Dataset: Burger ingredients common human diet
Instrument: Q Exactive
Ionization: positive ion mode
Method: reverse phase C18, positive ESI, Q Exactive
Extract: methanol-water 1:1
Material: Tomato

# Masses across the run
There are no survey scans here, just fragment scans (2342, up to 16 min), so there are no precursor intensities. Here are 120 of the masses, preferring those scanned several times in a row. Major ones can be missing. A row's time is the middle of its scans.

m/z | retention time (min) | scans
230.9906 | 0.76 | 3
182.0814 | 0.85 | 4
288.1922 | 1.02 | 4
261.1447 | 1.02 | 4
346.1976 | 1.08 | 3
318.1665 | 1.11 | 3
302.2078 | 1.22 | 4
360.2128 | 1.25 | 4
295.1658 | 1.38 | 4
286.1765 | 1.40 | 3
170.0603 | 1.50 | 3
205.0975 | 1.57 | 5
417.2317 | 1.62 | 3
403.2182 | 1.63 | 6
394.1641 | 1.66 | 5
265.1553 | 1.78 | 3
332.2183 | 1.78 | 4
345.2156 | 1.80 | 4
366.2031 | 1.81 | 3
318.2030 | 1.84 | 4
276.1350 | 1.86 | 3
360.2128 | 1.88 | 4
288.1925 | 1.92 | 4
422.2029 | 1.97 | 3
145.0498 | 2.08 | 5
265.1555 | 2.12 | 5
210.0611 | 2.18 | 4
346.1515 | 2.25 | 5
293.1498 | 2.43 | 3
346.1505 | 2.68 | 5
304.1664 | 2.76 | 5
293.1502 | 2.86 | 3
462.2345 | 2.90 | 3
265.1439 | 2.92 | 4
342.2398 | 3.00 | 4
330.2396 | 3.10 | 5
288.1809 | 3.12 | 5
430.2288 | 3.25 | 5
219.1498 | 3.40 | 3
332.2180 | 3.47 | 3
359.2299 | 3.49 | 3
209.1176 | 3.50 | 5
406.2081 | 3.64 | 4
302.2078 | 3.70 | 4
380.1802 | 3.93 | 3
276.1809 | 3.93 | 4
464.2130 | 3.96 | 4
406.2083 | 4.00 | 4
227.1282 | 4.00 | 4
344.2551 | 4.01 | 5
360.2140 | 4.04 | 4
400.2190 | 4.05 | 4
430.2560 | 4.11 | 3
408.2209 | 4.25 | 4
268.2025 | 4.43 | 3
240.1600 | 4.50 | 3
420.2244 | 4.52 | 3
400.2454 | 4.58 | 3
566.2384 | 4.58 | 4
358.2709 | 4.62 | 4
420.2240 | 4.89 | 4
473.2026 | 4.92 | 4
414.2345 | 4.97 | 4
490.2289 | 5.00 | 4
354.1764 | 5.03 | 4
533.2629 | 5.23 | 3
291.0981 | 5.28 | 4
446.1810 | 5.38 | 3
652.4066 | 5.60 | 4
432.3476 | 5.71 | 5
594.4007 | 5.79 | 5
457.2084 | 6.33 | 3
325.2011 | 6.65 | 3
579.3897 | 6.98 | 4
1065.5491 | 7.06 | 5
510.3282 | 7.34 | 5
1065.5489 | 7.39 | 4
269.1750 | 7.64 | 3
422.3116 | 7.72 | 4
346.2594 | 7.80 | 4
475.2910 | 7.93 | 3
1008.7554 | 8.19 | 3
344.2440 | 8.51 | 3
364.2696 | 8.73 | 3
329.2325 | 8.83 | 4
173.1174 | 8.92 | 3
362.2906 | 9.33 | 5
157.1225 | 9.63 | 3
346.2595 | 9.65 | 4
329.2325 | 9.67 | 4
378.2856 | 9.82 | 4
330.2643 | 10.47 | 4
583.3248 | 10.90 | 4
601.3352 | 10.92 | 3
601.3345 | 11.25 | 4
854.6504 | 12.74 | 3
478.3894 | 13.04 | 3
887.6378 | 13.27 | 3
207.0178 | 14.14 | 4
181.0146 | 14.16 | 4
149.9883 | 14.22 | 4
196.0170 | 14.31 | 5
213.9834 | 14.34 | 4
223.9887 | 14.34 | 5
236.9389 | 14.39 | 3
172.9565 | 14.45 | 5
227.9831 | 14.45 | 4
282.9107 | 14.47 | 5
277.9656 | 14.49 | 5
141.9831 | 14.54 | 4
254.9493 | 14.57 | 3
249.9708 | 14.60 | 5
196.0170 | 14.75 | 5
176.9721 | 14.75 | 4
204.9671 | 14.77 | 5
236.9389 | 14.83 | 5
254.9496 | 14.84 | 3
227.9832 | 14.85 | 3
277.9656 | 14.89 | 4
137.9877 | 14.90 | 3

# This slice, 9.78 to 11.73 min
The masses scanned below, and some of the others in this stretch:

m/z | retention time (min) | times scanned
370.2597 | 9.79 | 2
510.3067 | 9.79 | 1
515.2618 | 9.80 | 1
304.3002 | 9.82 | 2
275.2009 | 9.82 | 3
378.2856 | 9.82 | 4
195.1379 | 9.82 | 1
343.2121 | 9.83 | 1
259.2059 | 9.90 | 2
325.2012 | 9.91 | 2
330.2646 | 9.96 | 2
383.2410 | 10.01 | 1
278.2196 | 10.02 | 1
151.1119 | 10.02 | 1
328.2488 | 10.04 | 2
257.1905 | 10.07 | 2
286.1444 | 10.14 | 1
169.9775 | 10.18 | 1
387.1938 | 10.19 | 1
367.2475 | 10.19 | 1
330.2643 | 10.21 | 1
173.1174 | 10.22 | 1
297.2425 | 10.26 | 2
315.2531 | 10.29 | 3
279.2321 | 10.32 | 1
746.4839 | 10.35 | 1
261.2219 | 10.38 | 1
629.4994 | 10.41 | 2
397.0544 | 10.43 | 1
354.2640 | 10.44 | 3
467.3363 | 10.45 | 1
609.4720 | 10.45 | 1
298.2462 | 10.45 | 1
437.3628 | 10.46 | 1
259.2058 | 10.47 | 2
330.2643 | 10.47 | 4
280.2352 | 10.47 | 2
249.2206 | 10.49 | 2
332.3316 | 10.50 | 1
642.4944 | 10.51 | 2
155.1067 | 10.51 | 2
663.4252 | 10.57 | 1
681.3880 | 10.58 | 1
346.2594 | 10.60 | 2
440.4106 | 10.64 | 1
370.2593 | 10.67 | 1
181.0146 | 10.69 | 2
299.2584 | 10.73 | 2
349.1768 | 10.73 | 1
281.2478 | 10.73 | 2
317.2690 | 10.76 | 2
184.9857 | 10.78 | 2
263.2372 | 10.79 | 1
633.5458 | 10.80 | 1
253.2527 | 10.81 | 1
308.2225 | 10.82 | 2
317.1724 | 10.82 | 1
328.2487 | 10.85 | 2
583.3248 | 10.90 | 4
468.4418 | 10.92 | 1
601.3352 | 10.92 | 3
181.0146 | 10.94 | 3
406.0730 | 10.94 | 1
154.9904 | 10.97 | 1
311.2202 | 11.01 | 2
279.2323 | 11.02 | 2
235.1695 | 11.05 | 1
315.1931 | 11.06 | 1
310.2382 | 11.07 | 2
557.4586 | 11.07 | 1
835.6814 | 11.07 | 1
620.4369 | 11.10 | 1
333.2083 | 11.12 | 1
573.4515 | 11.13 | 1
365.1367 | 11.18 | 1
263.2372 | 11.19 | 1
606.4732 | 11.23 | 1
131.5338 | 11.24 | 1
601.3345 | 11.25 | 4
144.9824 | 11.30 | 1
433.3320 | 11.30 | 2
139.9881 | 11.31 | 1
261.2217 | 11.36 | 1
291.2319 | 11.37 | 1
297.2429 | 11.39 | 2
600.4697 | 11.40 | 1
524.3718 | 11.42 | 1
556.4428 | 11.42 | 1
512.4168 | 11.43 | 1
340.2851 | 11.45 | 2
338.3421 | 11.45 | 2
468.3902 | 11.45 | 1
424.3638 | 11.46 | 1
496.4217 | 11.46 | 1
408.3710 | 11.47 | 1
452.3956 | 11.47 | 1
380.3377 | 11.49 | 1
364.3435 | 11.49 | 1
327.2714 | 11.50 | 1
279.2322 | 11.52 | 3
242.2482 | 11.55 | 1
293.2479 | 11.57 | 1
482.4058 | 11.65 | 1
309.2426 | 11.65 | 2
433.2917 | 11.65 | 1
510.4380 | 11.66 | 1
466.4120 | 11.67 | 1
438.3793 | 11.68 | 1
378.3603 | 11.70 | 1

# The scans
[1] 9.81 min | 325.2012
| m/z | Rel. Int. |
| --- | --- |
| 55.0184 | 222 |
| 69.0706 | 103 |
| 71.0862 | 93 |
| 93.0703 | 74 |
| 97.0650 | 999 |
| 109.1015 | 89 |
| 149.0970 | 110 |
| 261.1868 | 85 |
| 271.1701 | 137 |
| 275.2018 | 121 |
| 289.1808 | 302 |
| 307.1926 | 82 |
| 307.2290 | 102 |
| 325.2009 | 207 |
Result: Ion formula C18H29O5+; adduct and structure open.
Assigned peaks:
  325.2009 precursor
  289.1808 C18H25O3+
  271.1701 C18H23O2+
  149.0970 C10H13O+
  109.1015 C8H13+
  97.0650 C6H9O+
  93.0703 C7H9+
  71.0862 C5H11+
  69.0706 C5H9+
  55.0184 C3H3O+

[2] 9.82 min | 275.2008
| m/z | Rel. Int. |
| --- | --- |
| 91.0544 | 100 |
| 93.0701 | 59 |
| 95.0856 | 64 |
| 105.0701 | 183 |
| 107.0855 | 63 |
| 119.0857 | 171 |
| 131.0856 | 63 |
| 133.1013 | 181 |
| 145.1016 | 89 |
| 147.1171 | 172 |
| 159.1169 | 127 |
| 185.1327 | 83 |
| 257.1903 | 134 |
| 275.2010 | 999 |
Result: Ion formula C18H27O2+; adduct and structure open. Likely class: Fatty Acyls.
Assigned peaks:
  275.2010 precursor
  257.1903 C18H25O+
  185.1327 C14H17+
  159.1169 C12H15+
  147.1171 C11H15+
  145.1016 C11H13+
  133.1013 C10H13+
  131.0856 C10H11+
  119.0857 C9H11+
  107.0855 C8H11+
  105.0701 C8H9+
  95.0856 C7H11+
  93.0701 C7H9+
  91.0544 C7H7+

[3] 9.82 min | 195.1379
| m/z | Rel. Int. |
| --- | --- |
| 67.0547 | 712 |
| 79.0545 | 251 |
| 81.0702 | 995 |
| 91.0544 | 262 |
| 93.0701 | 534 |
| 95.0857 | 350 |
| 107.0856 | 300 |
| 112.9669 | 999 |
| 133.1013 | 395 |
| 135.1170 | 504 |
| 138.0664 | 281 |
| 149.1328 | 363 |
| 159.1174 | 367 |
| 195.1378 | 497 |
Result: Ion formula C12H19O2+; adduct and structure open.
Assigned peaks:
  195.1378 precursor
  159.1174 C12H15+
  149.1328 C11H17+
  135.1170 C10H15+
  133.1013 C10H13+
  107.0856 C8H11+
  95.0857 C7H11+
  93.0701 C7H9+
  91.0544 C7H7+
  81.0702 C6H9+
  79.0545 C6H7+
  67.0547 C5H7+

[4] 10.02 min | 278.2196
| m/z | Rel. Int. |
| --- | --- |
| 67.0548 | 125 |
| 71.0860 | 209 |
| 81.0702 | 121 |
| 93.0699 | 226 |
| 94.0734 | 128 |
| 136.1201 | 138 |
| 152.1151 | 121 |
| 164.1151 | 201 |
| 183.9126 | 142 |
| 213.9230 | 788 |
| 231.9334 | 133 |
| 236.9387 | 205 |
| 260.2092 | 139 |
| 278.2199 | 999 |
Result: Ion formula C18H29O2+; adduct and structure open. The selected precursor is its M+1 isotope peak.

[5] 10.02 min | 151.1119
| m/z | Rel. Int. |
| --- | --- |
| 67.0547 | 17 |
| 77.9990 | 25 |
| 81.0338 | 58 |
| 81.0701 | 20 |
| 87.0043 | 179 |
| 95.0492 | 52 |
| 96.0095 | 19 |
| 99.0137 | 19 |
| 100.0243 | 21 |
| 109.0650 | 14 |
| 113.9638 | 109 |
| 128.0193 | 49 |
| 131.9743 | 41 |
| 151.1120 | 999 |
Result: Best ion formula, uncertain: C10H15O+.

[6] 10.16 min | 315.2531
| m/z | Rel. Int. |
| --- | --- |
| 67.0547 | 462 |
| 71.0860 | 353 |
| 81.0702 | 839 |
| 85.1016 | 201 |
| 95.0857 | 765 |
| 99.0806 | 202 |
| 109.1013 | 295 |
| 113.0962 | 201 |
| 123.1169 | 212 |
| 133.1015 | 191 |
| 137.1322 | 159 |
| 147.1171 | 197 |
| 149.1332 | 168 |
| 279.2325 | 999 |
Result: Ion C18H35O4+, likely [M+H]+ of C18H34O4; structure open. Likely class: Fatty Acyls.
Assigned peaks:
  279.2325 C18H31O2+
  149.1332 C11H17+
  147.1171 C11H15+
  137.1322 C10H17+
  133.1015 C10H13+
  123.1169 C9H15+
  113.0962 C7H13O+
  109.1013 C8H13+
  99.0806 C6H11O+
  95.0857 C7H11+
  85.1016 C6H13+
  81.0702 C6H9+
  71.0860 C5H11+
  67.0547 C5H7+

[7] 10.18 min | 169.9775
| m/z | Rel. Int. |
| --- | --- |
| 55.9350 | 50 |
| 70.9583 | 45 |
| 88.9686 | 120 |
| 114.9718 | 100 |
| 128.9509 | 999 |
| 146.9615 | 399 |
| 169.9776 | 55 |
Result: Likely inorganic or metal-containing ion.

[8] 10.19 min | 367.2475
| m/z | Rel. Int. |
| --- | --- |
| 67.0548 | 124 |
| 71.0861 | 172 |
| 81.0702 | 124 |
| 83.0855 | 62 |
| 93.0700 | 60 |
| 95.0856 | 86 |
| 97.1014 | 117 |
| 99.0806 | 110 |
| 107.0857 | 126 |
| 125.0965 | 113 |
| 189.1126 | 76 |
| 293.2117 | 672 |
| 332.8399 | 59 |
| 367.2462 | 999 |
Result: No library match. Tentative formulas, best first: C21H35O5+ 0.57. Under C21H35O5+: fragments: 293.2117 C18H29O3+, 189.1126 C9H17O4+, 125.0965 C8H13O+, 107.0857 C8H11+, 99.0806 C6H11O+, 97.1014 C7H13+, 95.0856 C7H11+, 93.0700 C7H9+, 83.0855 C6H11+, 81.0702 C6H9+, 71.0861 C5H11+, 67.0548 C5H7+.

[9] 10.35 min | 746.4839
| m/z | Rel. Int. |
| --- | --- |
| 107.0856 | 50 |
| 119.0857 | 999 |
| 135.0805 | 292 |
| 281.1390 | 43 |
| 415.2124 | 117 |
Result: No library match. Tentative formulas, best first: C42H68NO10+ 0.69. The first would be C42H67NO10 as [M+H]+. Under C42H68NO10+: assigned product ions: 415.2124 C24H31O6+, 281.1390 C15H21O5+, 135.0805 C9H11O+, 119.0857 C9H11+, 107.0856 C8H11+.

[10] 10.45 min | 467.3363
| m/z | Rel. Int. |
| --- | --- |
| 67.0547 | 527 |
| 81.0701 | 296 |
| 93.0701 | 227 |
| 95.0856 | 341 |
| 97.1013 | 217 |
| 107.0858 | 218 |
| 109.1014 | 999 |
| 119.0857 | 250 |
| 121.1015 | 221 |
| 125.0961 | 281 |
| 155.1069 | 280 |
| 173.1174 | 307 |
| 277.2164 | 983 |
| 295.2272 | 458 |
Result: Best ion formula, uncertain: C27H47O6+.
Assigned peaks:
  295.2272 C18H31O3+
  277.2164 C18H29O2+
  173.1174 C9H17O3+
  155.1069 C9H15O2+
  125.0961 C8H13O+
  121.1015 C9H13+
  119.0857 C9H11+
  109.1014 C8H13+
  107.0858 C8H11+
  97.1013 C7H13+
  95.0856 C7H11+
  93.0701 C7H9+
  81.0701 C6H9+
  67.0547 C5H7+

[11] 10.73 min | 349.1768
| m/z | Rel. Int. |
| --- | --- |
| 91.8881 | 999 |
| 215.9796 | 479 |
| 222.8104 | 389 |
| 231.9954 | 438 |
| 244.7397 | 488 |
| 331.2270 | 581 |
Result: Best ion formula, uncertain: C18H30KO4+. This ion alone may not settle the call.

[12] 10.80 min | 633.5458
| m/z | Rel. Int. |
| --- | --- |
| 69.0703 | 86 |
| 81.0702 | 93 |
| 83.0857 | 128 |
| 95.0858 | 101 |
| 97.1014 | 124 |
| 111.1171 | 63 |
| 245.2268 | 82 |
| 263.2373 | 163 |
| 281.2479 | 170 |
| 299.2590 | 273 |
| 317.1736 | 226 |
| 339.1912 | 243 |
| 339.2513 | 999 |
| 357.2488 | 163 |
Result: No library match. Formula: undetermined. By mass alone: 111.1171 C8H15+, 97.1014 C7H13+, 95.0858 C7H11+, 83.0857 C6H11+, 81.0702 C6H9+, 69.0703 C5H9+.

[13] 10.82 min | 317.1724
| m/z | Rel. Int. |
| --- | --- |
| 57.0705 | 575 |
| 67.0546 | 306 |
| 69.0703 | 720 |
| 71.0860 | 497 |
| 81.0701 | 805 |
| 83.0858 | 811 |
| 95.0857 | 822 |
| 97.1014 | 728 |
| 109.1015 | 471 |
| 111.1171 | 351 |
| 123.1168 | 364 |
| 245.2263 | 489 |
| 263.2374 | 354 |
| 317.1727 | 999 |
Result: Ion C17H26NaO4+, likely [M+Na]+ of C17H26O4; structure open.
Possible structures for C17H26O4 [M+Na]+ (probability):
  Embelin, CCCCCCCCCCCC1=C(O)C(=O)C=C(O)C1=O, p=18%
  not listed, p=82%
Assigned peaks:
  317.1727 precursor
  123.1168 C9H15+
  111.1171 C8H15+
  109.1015 C8H13+
  97.1014 C7H13+
  95.0857 C7H11+
  83.0858 C6H11+
  81.0701 C6H9+
  71.0860 C5H11+
  69.0703 C5H9+
  67.0546 C5H7+
  57.0705 C4H9+

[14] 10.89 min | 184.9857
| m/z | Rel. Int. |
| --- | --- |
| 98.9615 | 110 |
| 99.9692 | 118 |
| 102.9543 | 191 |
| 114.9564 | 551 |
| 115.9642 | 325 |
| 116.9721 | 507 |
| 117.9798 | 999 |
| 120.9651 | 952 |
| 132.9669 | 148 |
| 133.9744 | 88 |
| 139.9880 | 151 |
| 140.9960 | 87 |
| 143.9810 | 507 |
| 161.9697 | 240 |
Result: Likely inorganic or metal-containing ion.

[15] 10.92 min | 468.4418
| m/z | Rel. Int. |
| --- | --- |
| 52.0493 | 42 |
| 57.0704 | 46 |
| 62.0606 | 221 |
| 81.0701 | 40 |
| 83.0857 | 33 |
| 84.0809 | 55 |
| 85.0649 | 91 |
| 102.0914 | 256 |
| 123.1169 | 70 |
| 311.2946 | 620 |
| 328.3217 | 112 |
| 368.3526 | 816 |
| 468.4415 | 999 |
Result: [M+H]+ of C29H57NO3; probably CCCCCCCCCCCCCCCCCC(=O)OCCN1C(C)(C)CC(O)CC1(C)C or a near isomer. Likely class: Fatty Acyls.
Assigned peaks:
  468.4415 precursor
  368.3526 C23H46NO2+
  328.3217 C20H42NO2+
  311.2946 C20H39O2+
  123.1169 C9H15+
  102.0914 C5H12NO+
  85.0649 C5H9O+
  84.0809 C5H10N+
  83.0857 C6H11+
  81.0701 C6H9+
  62.0606 C2H8NO+
  57.0704 C4H9+

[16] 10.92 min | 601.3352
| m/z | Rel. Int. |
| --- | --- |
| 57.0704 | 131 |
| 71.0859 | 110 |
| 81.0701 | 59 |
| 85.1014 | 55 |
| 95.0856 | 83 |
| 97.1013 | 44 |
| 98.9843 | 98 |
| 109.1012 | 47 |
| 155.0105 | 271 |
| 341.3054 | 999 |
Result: Probably LPI 18:0, C27H53O12P, as [M+H]+.
Assigned peaks:
  341.3054 C21H41O3+
  155.0105 C3H8O5P+
  109.1012 C8H13+
  98.9843 H4O4P+
  97.1013 C7H13+
  95.0856 C7H11+
  85.1014 C6H13+
  81.0701 C6H9+
  71.0859 C5H11+
  57.0704 C4H9+

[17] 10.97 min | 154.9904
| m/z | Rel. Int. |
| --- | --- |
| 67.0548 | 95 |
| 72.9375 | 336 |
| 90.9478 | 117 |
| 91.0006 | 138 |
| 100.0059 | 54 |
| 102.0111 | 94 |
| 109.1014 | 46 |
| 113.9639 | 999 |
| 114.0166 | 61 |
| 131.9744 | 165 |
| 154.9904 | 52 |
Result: Probably not a sample metabolite as such: iron adduct ion, FeC4H7N2O+.

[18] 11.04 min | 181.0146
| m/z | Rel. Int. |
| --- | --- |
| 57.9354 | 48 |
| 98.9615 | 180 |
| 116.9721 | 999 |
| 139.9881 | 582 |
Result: Likely inorganic or metal-containing ion.

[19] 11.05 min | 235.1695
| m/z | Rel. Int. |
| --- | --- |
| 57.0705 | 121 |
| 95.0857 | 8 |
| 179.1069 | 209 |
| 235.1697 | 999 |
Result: Likely 3,5-Ditert-butyl-4-hydroxybenzaldehyde, CC(C)(C)c1cc(C=O)cc(C(C)(C)C)c1O (C15H22O2, [M+H]+).
Possible structures for C15H22O2 [M+H]+ (probability):
  3,5-Ditert-butyl-4-hydroxybenzaldehyde, CC(C)(C)c1cc(C=O)cc(C(C)(C)C)c1O, p=88%
  3,5-Di-tert-butylsalicylaldehyde, CC(C)(C)c1cc(C=O)c(O)c(C(C)(C)C)c1, p=6%
  not listed, p=6%
Assigned peaks:
  235.1697 precursor
  179.1069 C11H15O2+ (*c1cc(C=O)cc(C(C)(C)C)c1O)
  95.0857 C7H11+
  57.0705 C4H9+ (*C(C)(C)C)

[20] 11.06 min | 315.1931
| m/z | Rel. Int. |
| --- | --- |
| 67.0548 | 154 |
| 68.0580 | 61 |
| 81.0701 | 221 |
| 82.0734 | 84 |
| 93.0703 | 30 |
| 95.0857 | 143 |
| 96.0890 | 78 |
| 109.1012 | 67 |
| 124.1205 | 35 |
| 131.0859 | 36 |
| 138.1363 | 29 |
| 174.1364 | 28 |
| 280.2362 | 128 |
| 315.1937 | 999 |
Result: Ion C18H28NaO3+, likely [M+Na]+ of C18H28O3; structure open. A better scan would help confirm this.
Assigned peaks:
  315.1937 precursor
  131.0859 C10H11+
  109.1012 C8H13+
  95.0857 C7H11+
  93.0703 C7H9+
  81.0701 C6H9+
  67.0548 C5H7+

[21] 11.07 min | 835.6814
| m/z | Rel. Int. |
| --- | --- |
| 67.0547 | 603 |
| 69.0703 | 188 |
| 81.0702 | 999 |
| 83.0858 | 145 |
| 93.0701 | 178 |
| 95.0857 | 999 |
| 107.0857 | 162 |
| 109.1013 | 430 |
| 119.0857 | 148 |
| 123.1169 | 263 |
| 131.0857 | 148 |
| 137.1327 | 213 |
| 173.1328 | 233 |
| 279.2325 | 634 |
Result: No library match. Formula: undetermined. By mass alone: 173.1328 C13H17+, 137.1327 C10H17+, 131.0857 C10H11+, 123.1169 C9H15+, 119.0857 C9H11+, 109.1013 C8H13+, 107.0857 C8H11+, 95.0857 C7H11+, 93.0701 C7H9+, 83.0858 C6H11+, 81.0702 C6H9+, 69.0703 C5H9+, 67.0547 C5H7+.

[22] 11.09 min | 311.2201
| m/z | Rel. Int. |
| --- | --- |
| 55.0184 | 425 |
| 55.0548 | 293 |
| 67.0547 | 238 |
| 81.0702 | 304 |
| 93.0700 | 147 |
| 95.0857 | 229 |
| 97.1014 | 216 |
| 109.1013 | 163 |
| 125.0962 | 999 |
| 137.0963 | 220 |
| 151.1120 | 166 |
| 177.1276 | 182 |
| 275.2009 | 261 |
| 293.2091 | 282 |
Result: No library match. Formula: undetermined. Mass differences fit H2O to 293.2091. By mass alone: 151.1120 C10H15O+, 137.0963 C9H13O+, 125.0962 C8H13O+, 109.1013 C8H13+, 97.1014 C7H13+, 95.0857 C7H11+, 93.0700 C7H9+, 81.0702 C6H9+, 67.0547 C5H7+, 55.0548 C4H7+, 55.0184 C3H3O+.

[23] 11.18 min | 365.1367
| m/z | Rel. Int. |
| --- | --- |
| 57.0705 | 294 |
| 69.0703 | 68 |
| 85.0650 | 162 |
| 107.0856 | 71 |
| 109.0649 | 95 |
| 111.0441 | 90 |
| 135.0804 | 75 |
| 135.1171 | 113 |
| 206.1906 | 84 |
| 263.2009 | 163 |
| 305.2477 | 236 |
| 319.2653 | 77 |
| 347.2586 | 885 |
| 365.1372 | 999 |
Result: Best ion formula, uncertain: C20H22NaO5+. The call may need more than this one scan.

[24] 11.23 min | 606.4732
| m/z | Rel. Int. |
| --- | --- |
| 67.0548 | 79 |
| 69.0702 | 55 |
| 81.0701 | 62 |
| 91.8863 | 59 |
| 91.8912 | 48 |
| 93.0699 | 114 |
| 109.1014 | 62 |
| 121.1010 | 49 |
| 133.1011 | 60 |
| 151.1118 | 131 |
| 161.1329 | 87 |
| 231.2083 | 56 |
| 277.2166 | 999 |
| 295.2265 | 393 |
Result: A weak lead: FA 18:3;O, C18H30O3, [2M+NH4]+. This ion alone may not settle the call.
Assigned peaks:
  295.2265 C18H31O3+
  277.2166 C18H29O2+
  161.1329 C12H17+
  151.1118 C10H15O+
  133.1011 C10H13+
  121.1010 C9H13+
  109.1014 C8H13+
  93.0699 C7H9+
  81.0701 C6H9+
  69.0702 C5H9+
  67.0548 C5H7+

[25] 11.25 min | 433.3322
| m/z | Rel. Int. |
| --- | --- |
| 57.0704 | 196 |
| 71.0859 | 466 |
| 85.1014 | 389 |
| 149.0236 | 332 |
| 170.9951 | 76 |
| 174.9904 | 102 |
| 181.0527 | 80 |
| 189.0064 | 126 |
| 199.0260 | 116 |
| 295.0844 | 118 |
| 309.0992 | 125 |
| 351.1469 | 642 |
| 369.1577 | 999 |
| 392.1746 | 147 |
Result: Ion formula C27H45O4+; adduct and structure open. Much of the strong signal is not assigned to this ion.

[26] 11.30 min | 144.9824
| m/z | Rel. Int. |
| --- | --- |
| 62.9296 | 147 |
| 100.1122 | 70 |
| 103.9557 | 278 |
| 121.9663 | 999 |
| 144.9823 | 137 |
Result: Likely inorganic or metal-containing ion.

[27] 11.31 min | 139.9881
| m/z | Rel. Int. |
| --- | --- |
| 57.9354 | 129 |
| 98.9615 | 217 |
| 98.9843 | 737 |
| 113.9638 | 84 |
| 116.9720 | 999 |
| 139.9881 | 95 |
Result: Likely inorganic or metal-containing ion. A better scan would help confirm this.

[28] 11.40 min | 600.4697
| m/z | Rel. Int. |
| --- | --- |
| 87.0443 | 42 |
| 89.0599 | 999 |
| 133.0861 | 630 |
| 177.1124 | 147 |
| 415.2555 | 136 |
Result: [M+NH4]+ of C30H62O10; probably Polidocanol, CCCCCCCCCCCCOCCOCCOCCOCCOCCOCCOCCOCCOCCO or a near isomer. Likely class: Organooxygen compounds.
Assigned peaks:
  415.2555 C18H39O10+
  177.1124 C8H17O4+
  133.0861 C6H13O3+
  89.0599 C4H9O2+
  87.0443 C4H7O2+

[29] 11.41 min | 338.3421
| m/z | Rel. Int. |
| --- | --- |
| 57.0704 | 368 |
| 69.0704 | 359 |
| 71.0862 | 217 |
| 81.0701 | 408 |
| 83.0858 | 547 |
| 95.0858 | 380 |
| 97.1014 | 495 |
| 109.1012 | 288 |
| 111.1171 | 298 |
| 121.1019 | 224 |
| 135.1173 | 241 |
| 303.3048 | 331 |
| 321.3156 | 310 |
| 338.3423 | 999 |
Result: Ion C22H44NO+, likely [M+H]+ of C22H43NO; structure open. Likely class: Fatty Acyls.
Assigned peaks:
  338.3423 precursor
  321.3156 C22H41O+
  303.3048 C22H39+
  135.1173 C10H15+
  121.1019 C9H13+
  111.1171 C8H15+
  109.1012 C8H13+
  97.1014 C7H13+
  95.0858 C7H11+
  83.0858 C6H11+
  81.0701 C6H9+
  71.0862 C5H11+
  69.0704 C5H9+
  57.0704 C4H9+

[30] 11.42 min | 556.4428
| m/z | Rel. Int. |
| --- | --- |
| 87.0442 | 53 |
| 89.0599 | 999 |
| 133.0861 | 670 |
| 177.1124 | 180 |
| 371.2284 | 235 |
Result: [M+NH4]+ of C28H58O9; probably Octaethylene glycol monododecyl ether, CCCCCCCCCCCCOCCOCCOCCOCCOCCOCCOCCOCCO or a near isomer. Likely class: Organooxygen compounds.
Assigned peaks:
  371.2284 C16H35O9+
  177.1124 C8H17O4+
  133.0861 C6H13O3+
  89.0599 C4H9O2+
  87.0442 C4H7O2+

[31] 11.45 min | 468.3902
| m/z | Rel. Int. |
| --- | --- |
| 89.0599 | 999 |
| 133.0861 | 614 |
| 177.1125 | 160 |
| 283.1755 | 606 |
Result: Ion C24H54NO7+, likely [M+NH4]+ of C24H50O7; structure open. Likely class: Organooxygen compounds.
Possible structures for C24H50O7 [M+NH4]+ (probability):
  Hexaethylene glycol monododecyl ether, CCCCCCCCCCCCOCCOCCOCCOCCOCCOCCO, p=38%
  CCCCCCCCCCC(C)OCCOCCOCCOCCOCCOCCO (in silico), p=5%
  not listed, p=57%
Assigned peaks:
  283.1755 C12H27O7+

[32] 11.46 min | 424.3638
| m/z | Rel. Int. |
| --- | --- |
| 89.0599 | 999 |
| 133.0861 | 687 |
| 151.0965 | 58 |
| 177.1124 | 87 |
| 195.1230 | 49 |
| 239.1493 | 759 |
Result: [M+NH4]+ of C22H46O6; probably Laureth-5, CCCCCCCCCCCCOCCOCCOCCOCCOCCO or a near isomer. Likely class: Organooxygen compounds.
Possible structures for C22H46O6 [M+NH4]+ (probability):
  Laureth-5, CCCCCCCCCCCCOCCOCCOCCOCCOCCO, p=49%
  CCCCCCCCCCC(C)OCCOCCOCCOCCOCCO, p=17%
  CCCCCCCCCC(CC)OCCOCCOCCOCCOCCO, p=9%
  CCCCCCCC(CCCC)OCCOCCOCCOCCOCCO, p=4%
  not listed, p=21%
Assigned peaks:
  239.1493 C10H23O6+
  195.1230 C8H19O5+
  151.0965 C6H15O4+

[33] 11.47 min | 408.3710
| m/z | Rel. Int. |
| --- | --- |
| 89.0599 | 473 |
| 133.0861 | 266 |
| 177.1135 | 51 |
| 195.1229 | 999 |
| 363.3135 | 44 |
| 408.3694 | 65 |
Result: Ion C22H50NO5+, likely [M+NH4]+ of C22H46O5; structure open. Likely class: Organooxygen compounds.
Possible structures for C22H46O5 [M+NH4]+ (probability):
  2-[2-[2-(2-tetradecoxyethoxy)ethoxy]ethoxy]ethanol, CCCCCCCCCCCCCCOCCOCCOCCOCCO, p=30%
  CCCCCCCCCCCCC(C)OCCOCCOCCOCCO (in silico), p=3%
  not listed, p=67%
Assigned peaks:
  408.3694 precursor
  195.1229 C8H19O5+

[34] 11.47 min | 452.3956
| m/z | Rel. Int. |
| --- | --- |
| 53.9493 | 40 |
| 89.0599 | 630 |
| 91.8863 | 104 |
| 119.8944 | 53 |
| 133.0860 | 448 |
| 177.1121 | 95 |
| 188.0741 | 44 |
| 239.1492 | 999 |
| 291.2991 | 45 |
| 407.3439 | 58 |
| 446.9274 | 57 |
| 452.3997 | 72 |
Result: [M+NH4]+ of C24H50O6; probably CCCCCCCCCCCCCCOCCOCCOCCOCCOCCO or a near isomer. Likely class: Organooxygen compounds.
Assigned peaks:
  452.3997 precursor
  239.1492 C10H23O6+

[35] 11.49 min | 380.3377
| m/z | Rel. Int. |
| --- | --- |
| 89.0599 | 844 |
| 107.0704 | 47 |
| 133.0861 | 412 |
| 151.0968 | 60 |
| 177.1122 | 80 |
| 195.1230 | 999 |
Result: [M+NH4]+ of C20H42O5; a weak lead is 3,6,9,12-Tetraoxatetracosan-1-ol, CCCCCCCCCCCCOCCOCCOCCOCCO or something close to it. Likely class: Organooxygen compounds.
Assigned peaks:
  195.1230 C8H19O5+
  151.0968 C6H15O4+
  107.0704 C4H11O3+

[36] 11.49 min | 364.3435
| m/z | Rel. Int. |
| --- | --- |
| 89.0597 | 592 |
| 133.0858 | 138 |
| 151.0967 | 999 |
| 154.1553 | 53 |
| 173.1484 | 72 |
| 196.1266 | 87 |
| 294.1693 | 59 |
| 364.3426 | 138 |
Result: Ion C20H46NO4+, likely [M+NH4]+ of C20H42O4; structure open. Likely class: Organooxygen compounds.
Possible structures for C20H42O4 [M+NH4]+ (probability):
  2-[2-(2-tetradecoxyethoxy)ethoxy]ethanol, CCCCCCCCCCCCCCOCCOCCOCCO, p=51%
  2-[2-(2-tetradecan-2-yloxyethoxy)ethoxy]ethanol, CCCCCCCCCCCCC(C)OCCOCCOCCO, p=5%
  not listed, p=44%
Assigned peaks:
  364.3426 precursor
  151.0967 C6H15O4+

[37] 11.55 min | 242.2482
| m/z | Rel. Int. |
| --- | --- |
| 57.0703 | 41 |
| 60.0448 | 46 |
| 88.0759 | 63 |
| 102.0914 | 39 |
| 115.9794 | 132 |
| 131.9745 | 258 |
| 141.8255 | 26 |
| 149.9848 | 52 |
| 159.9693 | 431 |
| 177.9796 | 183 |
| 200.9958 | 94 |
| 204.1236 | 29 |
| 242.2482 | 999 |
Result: Best ion formula, uncertain: C15H32NO+. The call may need more than this one scan. Much of the strong signal is not assigned to this ion.

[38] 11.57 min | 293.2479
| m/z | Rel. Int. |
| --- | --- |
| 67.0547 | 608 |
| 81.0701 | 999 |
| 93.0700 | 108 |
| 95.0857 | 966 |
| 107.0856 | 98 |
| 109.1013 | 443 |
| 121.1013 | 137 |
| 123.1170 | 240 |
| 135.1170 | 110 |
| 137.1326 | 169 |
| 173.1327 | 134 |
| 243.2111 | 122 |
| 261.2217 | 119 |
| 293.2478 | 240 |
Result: A weak lead: FA 18:3 methyl ester, C19H32O2, [M+H]+.
Assigned peaks:
  293.2478 precursor
  261.2217 C18H29O+
  243.2111 C18H27+
  137.1326 C10H17+
  135.1170 C10H15+
  123.1170 C9H15+
  121.1013 C9H13+
  109.1013 C8H13+
  107.0856 C8H11+
  95.0857 C7H11+
  93.0700 C7H9+
  81.0701 C6H9+
  67.0547 C5H7+

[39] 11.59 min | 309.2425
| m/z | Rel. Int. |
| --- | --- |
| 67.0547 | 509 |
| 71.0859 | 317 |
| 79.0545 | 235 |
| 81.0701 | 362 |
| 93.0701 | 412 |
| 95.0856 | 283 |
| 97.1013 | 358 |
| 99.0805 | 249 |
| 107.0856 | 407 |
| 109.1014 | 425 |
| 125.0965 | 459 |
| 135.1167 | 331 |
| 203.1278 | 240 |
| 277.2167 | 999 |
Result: A weak lead: FA 18:3;O methyl ester, C19H32O3, [M+H]+.
Assigned peaks:
  277.2167 C18H29O2+
  135.1167 C10H15+
  125.0965 C8H13O+
  109.1014 C8H13+
  107.0856 C8H11+
  99.0805 C6H11O+
  97.1013 C7H13+
  95.0856 C7H11+
  93.0701 C7H9+
  81.0701 C6H9+
  79.0545 C6H7+
  71.0859 C5H11+
  67.0547 C5H7+

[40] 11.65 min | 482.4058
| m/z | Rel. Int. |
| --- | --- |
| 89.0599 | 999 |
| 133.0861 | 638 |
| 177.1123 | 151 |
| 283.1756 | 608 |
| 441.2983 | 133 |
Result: Ion C25H56NO7+, likely [M+NH4]+ of C25H52O7; structure open. Likely class: Organooxygen compounds.
Possible structures for C25H52O7 [M+NH4]+ (probability):
  CCCCCCCCCCCCCOCCOCCOCCOCCOCCOCCO, p=27%
  CCCCCCCCCCCC(C)OCCOCCOCCOCCOCCOCCO (in silico), p=8%
  not listed, p=65%
Assigned peaks:
  283.1756 C12H27O7+

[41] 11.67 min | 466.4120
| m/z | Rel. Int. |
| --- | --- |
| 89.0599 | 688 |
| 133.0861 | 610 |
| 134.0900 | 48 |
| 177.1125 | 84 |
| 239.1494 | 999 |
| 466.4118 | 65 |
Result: Ion C25H56NO6+, likely [M+NH4]+ of C25H52O6; structure open.
Possible structures for C25H52O6 [M+NH4]+ (probability):
  CCCCCCCCCCCCCCCOCCOCCOCCOCCOCCO, p=29%
  CCCCCCCCCCCCCC(C)OCCOCCOCCOCCOCCO (in silico), p=6%
  not listed, p=65%
Assigned peaks:
  466.4118 precursor
  239.1494 C10H23O6+

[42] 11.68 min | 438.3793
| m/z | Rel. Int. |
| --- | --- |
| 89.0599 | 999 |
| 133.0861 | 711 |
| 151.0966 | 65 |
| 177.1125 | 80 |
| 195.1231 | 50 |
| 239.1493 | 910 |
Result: Ion C23H52NO6+, likely [M+NH4]+ of C23H48O6; structure open. Likely class: Organooxygen compounds.
Possible structures for C23H48O6 [M+NH4]+ (probability):
  2-[2-[2-[2-(2-tridecoxyethoxy)ethoxy]ethoxy]ethoxy]ethanol, CCCCCCCCCCCCCOCCOCCOCCOCCOCCO, p=20%
  CCCCCCCCCCCC(C)OCCOCCOCCOCCOCCO (in silico), p=11%
  not listed, p=69%
Assigned peaks:
  239.1493 C10H23O6+
  195.1231 C8H19O5+
  151.0966 C6H15O4+

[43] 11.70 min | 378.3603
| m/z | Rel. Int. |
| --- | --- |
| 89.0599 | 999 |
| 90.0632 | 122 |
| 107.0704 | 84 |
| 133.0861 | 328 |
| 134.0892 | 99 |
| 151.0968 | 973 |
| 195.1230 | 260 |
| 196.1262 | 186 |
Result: Best ion formula, uncertain: C21H48NO4+.
Possible structures for C21H44O4 [M+NH4]+ (probability):
  2-[2-(2-pentadecoxyethoxy)ethoxy]ethanol, CCCCCCCCCCCCCCCOCCOCCOCCO, p=47%
  not listed, p=53%
Assigned peaks:
  151.0968 C6H15O4+
  107.0704 C4H11O3+

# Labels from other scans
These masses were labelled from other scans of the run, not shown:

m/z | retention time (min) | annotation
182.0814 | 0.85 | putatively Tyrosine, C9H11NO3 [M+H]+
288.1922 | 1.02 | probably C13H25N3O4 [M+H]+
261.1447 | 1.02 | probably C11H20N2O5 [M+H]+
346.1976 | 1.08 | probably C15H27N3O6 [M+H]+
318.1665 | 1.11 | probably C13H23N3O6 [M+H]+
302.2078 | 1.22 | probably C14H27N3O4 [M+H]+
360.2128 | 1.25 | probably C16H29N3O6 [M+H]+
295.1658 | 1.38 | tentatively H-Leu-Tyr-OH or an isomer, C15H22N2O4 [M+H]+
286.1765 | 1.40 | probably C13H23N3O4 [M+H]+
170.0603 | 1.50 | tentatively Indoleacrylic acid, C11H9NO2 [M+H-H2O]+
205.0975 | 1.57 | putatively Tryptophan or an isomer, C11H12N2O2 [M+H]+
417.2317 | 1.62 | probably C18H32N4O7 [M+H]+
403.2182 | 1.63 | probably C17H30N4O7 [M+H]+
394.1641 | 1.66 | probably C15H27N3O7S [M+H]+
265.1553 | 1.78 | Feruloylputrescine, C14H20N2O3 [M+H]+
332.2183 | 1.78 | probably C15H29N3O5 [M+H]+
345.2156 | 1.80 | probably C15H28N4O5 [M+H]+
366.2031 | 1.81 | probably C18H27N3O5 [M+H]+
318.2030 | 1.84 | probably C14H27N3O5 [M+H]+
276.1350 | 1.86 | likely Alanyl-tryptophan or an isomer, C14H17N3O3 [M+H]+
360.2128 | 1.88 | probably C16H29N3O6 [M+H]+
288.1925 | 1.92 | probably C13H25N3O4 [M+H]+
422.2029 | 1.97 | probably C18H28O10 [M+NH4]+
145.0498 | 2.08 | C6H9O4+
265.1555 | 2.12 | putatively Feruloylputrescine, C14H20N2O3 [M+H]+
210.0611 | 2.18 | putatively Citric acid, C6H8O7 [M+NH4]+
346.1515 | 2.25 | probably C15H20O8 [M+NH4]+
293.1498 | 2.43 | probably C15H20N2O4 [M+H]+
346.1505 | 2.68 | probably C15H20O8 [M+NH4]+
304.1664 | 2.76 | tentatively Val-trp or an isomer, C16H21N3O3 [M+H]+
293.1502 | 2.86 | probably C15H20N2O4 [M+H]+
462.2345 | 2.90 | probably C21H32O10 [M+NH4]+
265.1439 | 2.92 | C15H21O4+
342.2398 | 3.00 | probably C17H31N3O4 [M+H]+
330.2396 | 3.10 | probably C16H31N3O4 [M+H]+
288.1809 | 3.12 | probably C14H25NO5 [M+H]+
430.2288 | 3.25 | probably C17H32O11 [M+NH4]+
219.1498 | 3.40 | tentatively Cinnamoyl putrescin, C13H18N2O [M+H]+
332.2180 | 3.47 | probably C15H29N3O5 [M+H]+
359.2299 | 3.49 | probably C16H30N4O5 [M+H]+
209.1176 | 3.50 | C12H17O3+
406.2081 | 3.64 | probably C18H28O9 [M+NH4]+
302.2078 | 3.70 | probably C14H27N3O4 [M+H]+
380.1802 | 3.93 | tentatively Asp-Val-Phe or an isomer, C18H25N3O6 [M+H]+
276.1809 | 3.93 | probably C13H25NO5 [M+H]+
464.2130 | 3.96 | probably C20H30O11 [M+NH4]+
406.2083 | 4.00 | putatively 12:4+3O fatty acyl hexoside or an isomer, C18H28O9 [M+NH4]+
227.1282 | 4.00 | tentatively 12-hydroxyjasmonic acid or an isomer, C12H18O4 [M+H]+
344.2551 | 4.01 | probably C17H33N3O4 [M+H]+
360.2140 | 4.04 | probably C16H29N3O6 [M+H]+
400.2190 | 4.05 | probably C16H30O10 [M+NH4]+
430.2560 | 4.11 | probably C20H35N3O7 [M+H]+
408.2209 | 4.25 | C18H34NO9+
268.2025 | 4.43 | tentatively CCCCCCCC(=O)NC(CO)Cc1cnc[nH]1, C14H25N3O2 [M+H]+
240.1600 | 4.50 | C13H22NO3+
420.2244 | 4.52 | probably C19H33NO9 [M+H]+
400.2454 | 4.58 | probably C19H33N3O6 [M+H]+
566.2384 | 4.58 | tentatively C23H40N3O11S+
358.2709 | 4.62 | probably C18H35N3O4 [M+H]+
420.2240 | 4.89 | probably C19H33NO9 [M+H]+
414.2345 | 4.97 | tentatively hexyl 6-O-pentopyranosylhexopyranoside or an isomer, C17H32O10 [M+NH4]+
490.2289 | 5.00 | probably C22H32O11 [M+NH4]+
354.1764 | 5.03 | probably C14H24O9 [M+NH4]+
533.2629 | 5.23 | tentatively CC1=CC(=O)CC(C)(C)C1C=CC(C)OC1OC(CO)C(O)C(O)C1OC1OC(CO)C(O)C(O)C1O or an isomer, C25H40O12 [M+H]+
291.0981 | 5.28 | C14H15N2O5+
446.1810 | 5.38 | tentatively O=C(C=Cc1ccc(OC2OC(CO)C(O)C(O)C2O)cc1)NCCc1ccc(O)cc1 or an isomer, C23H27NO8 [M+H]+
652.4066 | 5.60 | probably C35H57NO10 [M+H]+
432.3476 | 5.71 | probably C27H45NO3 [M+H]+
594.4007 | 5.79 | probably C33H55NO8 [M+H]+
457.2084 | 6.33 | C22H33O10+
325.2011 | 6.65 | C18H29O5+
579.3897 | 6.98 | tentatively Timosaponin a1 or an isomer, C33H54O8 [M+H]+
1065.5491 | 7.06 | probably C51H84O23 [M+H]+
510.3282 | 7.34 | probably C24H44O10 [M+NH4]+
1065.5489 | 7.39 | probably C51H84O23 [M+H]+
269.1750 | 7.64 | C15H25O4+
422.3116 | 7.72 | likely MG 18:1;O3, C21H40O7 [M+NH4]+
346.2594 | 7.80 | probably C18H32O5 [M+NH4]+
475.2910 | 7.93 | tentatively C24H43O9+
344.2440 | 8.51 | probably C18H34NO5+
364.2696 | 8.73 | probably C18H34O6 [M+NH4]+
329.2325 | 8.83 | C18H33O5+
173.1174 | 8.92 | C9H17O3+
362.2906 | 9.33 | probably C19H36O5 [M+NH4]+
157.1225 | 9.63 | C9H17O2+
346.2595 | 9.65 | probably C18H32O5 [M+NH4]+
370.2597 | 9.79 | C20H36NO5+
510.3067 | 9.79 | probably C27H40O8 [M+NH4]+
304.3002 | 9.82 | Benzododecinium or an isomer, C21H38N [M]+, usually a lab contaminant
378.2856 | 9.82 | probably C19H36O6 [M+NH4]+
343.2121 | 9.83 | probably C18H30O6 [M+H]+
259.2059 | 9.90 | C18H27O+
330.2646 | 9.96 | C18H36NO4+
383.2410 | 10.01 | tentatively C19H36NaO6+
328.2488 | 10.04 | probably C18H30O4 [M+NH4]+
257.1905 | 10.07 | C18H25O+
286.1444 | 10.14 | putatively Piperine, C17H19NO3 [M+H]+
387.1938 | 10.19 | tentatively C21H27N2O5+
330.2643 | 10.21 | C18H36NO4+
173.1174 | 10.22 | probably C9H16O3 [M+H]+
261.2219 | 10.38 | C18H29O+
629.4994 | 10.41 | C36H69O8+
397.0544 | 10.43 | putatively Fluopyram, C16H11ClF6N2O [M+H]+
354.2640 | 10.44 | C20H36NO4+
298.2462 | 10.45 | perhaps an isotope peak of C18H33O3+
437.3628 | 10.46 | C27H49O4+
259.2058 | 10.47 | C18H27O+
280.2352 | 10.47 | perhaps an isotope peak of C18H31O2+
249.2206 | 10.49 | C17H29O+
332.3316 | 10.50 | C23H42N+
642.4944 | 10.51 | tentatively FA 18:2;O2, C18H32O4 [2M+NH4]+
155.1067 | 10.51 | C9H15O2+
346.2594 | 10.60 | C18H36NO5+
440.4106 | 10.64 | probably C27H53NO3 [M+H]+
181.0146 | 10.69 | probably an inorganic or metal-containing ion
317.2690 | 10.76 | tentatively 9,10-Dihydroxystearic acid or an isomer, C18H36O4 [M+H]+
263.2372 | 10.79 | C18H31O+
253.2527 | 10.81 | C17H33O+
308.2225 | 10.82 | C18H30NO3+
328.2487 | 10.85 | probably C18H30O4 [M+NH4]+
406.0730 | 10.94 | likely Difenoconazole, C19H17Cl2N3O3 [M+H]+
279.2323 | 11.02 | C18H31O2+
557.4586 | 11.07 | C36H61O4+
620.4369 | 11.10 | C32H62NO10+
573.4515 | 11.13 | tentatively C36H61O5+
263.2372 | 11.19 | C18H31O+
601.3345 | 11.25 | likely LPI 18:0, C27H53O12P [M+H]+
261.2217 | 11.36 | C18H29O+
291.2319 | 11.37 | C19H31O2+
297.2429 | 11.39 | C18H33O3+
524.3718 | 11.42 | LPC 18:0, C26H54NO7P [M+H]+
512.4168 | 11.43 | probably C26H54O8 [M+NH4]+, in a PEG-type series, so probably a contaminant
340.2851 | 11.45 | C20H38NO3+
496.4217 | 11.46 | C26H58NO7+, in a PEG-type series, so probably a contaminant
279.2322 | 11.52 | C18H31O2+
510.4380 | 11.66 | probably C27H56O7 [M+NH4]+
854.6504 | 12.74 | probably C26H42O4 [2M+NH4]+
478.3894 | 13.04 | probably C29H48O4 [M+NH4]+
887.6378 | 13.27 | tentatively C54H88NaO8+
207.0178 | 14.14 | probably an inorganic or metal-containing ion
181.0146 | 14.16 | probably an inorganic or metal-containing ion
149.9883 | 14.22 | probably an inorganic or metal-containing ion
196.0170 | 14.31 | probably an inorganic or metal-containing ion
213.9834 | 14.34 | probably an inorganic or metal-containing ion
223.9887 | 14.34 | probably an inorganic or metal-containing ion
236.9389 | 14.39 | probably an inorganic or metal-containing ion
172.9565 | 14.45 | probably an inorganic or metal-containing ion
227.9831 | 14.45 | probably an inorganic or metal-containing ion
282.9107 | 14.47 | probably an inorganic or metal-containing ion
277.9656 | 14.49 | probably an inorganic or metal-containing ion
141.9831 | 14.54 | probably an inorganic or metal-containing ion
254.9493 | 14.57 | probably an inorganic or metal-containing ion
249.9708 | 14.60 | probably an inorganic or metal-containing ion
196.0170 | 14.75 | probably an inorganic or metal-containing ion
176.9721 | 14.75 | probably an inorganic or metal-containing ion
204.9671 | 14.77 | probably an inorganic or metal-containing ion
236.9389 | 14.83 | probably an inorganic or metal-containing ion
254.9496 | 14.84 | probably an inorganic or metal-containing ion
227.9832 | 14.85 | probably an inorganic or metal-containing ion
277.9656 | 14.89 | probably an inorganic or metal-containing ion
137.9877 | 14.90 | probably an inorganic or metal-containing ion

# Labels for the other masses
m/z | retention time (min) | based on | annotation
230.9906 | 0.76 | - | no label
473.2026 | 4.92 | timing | probably [M+H]+ of the molecule that gives 490.2289 (C22H32O11)
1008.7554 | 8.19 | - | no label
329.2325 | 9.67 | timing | probably [M+H]+ of the molecule that gives 346.2595 (C18H32O5)
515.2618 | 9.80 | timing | probably [M+Na]+ of the molecule that gives 510.3067 (C27H40O8)
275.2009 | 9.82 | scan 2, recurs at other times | C18H27O2+ (perhaps background, or a peak's tail)
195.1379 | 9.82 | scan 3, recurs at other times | C12H19O2+ (perhaps background, or a peak's tail)
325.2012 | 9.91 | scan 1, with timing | probably [M+H-H2O]+ of the molecule that gives 343.2121 (C18H30O6)
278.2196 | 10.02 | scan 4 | perhaps an isotope peak of C18H29O2+
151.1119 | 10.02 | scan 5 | tentatively C10H15O+
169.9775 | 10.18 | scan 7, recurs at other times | probably an inorganic or metal-containing ion (perhaps background, or a peak's tail)
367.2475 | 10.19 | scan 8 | no label
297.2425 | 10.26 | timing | probably [M+H-H2O]+ of the molecule that gives 315.2531 (C18H34O4)
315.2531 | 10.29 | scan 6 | probably C18H34O4 [M+H]+
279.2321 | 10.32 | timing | probably [M+H-2H2O]+ of the molecule that gives 315.2531 (C18H34O4)
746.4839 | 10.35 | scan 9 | no label
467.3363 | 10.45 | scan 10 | tentatively C27H47O6+
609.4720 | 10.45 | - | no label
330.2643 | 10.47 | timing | probably [M+NH4]+ of the molecule that gives 642.4944 (tentatively FA 18:2;O2)
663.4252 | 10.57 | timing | probably [2M+K]+ of the molecule that gives 642.4944 (tentatively FA 18:2;O2)
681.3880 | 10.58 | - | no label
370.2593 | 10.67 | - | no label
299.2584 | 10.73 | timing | probably [M+H-H2O]+ of the molecule that gives 317.2690 (tentatively 9,10-Dihydroxystearic acid or an isomer)
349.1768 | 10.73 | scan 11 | tentatively C18H30KO4+
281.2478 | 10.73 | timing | probably [M+H-2H2O]+ of the molecule that gives 317.2690 (tentatively 9,10-Dihydroxystearic acid or an isomer)
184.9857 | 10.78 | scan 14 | probably an inorganic or metal-containing ion
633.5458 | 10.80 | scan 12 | no label
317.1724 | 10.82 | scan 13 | probably C17H26O4 [M+Na]+
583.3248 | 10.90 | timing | probably [M+H-H2O]+ of the molecule that gives 601.3352 (likely LPI 18:0)
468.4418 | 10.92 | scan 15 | likely CCCCCCCCCCCCCCCCCC(=O)OCCN1C(C)(C)CC(O)CC1(C)C or an isomer, C29H57NO3 [M+H]+, usually a lab contaminant
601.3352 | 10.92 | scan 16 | likely LPI 18:0, C27H53O12P [M+H]+
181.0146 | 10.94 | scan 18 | probably an inorganic or metal-containing ion
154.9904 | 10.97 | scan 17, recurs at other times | probably an iron adduct ion (perhaps background, or a peak's tail)
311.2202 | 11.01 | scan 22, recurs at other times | no label (perhaps background, or a peak's tail)
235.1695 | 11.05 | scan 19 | likely 3,5-Ditert-butyl-4-hydroxybenzaldehyde, C15H22O2 [M+H]+, usually a lab contaminant
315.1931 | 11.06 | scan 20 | probably C18H28O3 [M+Na]+
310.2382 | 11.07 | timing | probably [M+NH4]+ of the molecule that gives 315.1931 (C18H28O3)
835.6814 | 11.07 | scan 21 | no label
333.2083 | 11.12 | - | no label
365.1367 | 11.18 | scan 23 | tentatively C20H22NaO5+
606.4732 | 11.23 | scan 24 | tentatively FA 18:3;O, C18H30O3 [2M+NH4]+
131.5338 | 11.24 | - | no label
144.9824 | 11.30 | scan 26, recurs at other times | probably an inorganic or metal-containing ion (perhaps background, or a peak's tail)
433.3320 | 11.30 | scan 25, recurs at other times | probably C27H45O4+ (the spectrum may be mixed) (perhaps background, or a peak's tail)
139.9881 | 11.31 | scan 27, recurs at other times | probably an inorganic or metal-containing ion (perhaps background, or a peak's tail)
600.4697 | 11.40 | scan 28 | likely Polidocanol or an isomer, C30H62O10 [M+NH4]+, usually a lab contaminant
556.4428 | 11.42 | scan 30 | likely Octaethylene glycol monododecyl ether or an isomer, C28H58O9 [M+NH4]+, usually a lab contaminant
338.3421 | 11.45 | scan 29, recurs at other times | probably C22H43NO [M+H]+ (perhaps background, or a peak's tail)
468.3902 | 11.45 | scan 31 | probably C24H50O7 [M+NH4]+, in a PEG-type series, so probably a contaminant
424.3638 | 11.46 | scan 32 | likely Laureth-5 or an isomer, C22H46O6 [M+NH4]+, usually a lab contaminant
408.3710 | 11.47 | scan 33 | probably C22H46O5 [M+NH4]+, in a PEG-type series, so probably a contaminant
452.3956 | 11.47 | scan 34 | likely CCCCCCCCCCCCCCOCCOCCOCCOCCOCCO or an isomer, C24H50O6 [M+NH4]+, usually a lab contaminant
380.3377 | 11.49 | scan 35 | tentatively 3,6,9,12-Tetraoxatetracosan-1-ol or an isomer, C20H42O5 [M+NH4]+, usually a lab contaminant
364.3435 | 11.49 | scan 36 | probably C20H42O4 [M+NH4]+, in a PEG-type series, so probably a contaminant
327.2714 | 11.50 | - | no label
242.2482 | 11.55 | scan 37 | tentatively C15H32NO+ (the spectrum may be mixed)
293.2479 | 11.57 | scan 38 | tentatively FA 18:3 methyl ester, C19H32O2 [M+H]+
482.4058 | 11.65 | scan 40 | probably C25H52O7 [M+NH4]+, in a PEG-type series, so probably a contaminant
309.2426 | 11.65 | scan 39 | tentatively FA 18:3;O methyl ester, C19H32O3 [M+H]+
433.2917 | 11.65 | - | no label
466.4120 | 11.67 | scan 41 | probably C25H52O6 [M+NH4]+
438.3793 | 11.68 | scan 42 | probably C23H48O6 [M+NH4]+, in a PEG-type series, so probably a contaminant
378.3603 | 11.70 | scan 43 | tentatively C21H48NO4+

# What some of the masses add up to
- At 5.00 min, 2 masses probably come from one molecule, C22H32O11: 490.2289 [M+NH4]+ and 473.2026 [M+H]+.
- At 9.65 min, 2 masses probably come from one molecule, C18H32O5: 346.2595 [M+NH4]+ and 329.2325 [M+H]+.
- At 9.79 min, 2 masses probably come from one molecule, C27H40O8: 510.3067 [M+NH4]+ and 515.2618 [M+Na]+.
- At 9.83 min, 2 masses probably come from one molecule, C18H30O6: 343.2121 [M+H]+ and 325.2012 [M+H-H2O]+.
- At 10.29 min, 3 masses probably come from one molecule, C18H34O4: 315.2531 [M+H]+, 297.2425 [M+H-H2O]+ and 279.2321 [M+H-2H2O]+.
- At 10.51 min, 3 masses probably come from one molecule, tentatively FA 18:2;O2 (C18H32O4): 642.4944 [2M+NH4]+, 330.2643 [M+NH4]+ and 663.4252 [2M+K]+.
- At 10.76 min, 3 masses probably come from one molecule, tentatively 9,10-Dihydroxystearic acid or an isomer (C18H36O4): 317.2690 [M+H]+, 299.2584 [M+H-H2O]+ and 281.2478 [M+H-2H2O]+.
- At 10.92 min, 2 masses probably come from one molecule, likely LPI 18:0 (C27H53O12P): 601.3352 [M+H]+ and 583.3248 [M+H-H2O]+.
- At 11.06 min, 2 masses probably come from one molecule, C18H28O3: 315.1931 [M+Na]+ and 310.2382 [M+NH4]+.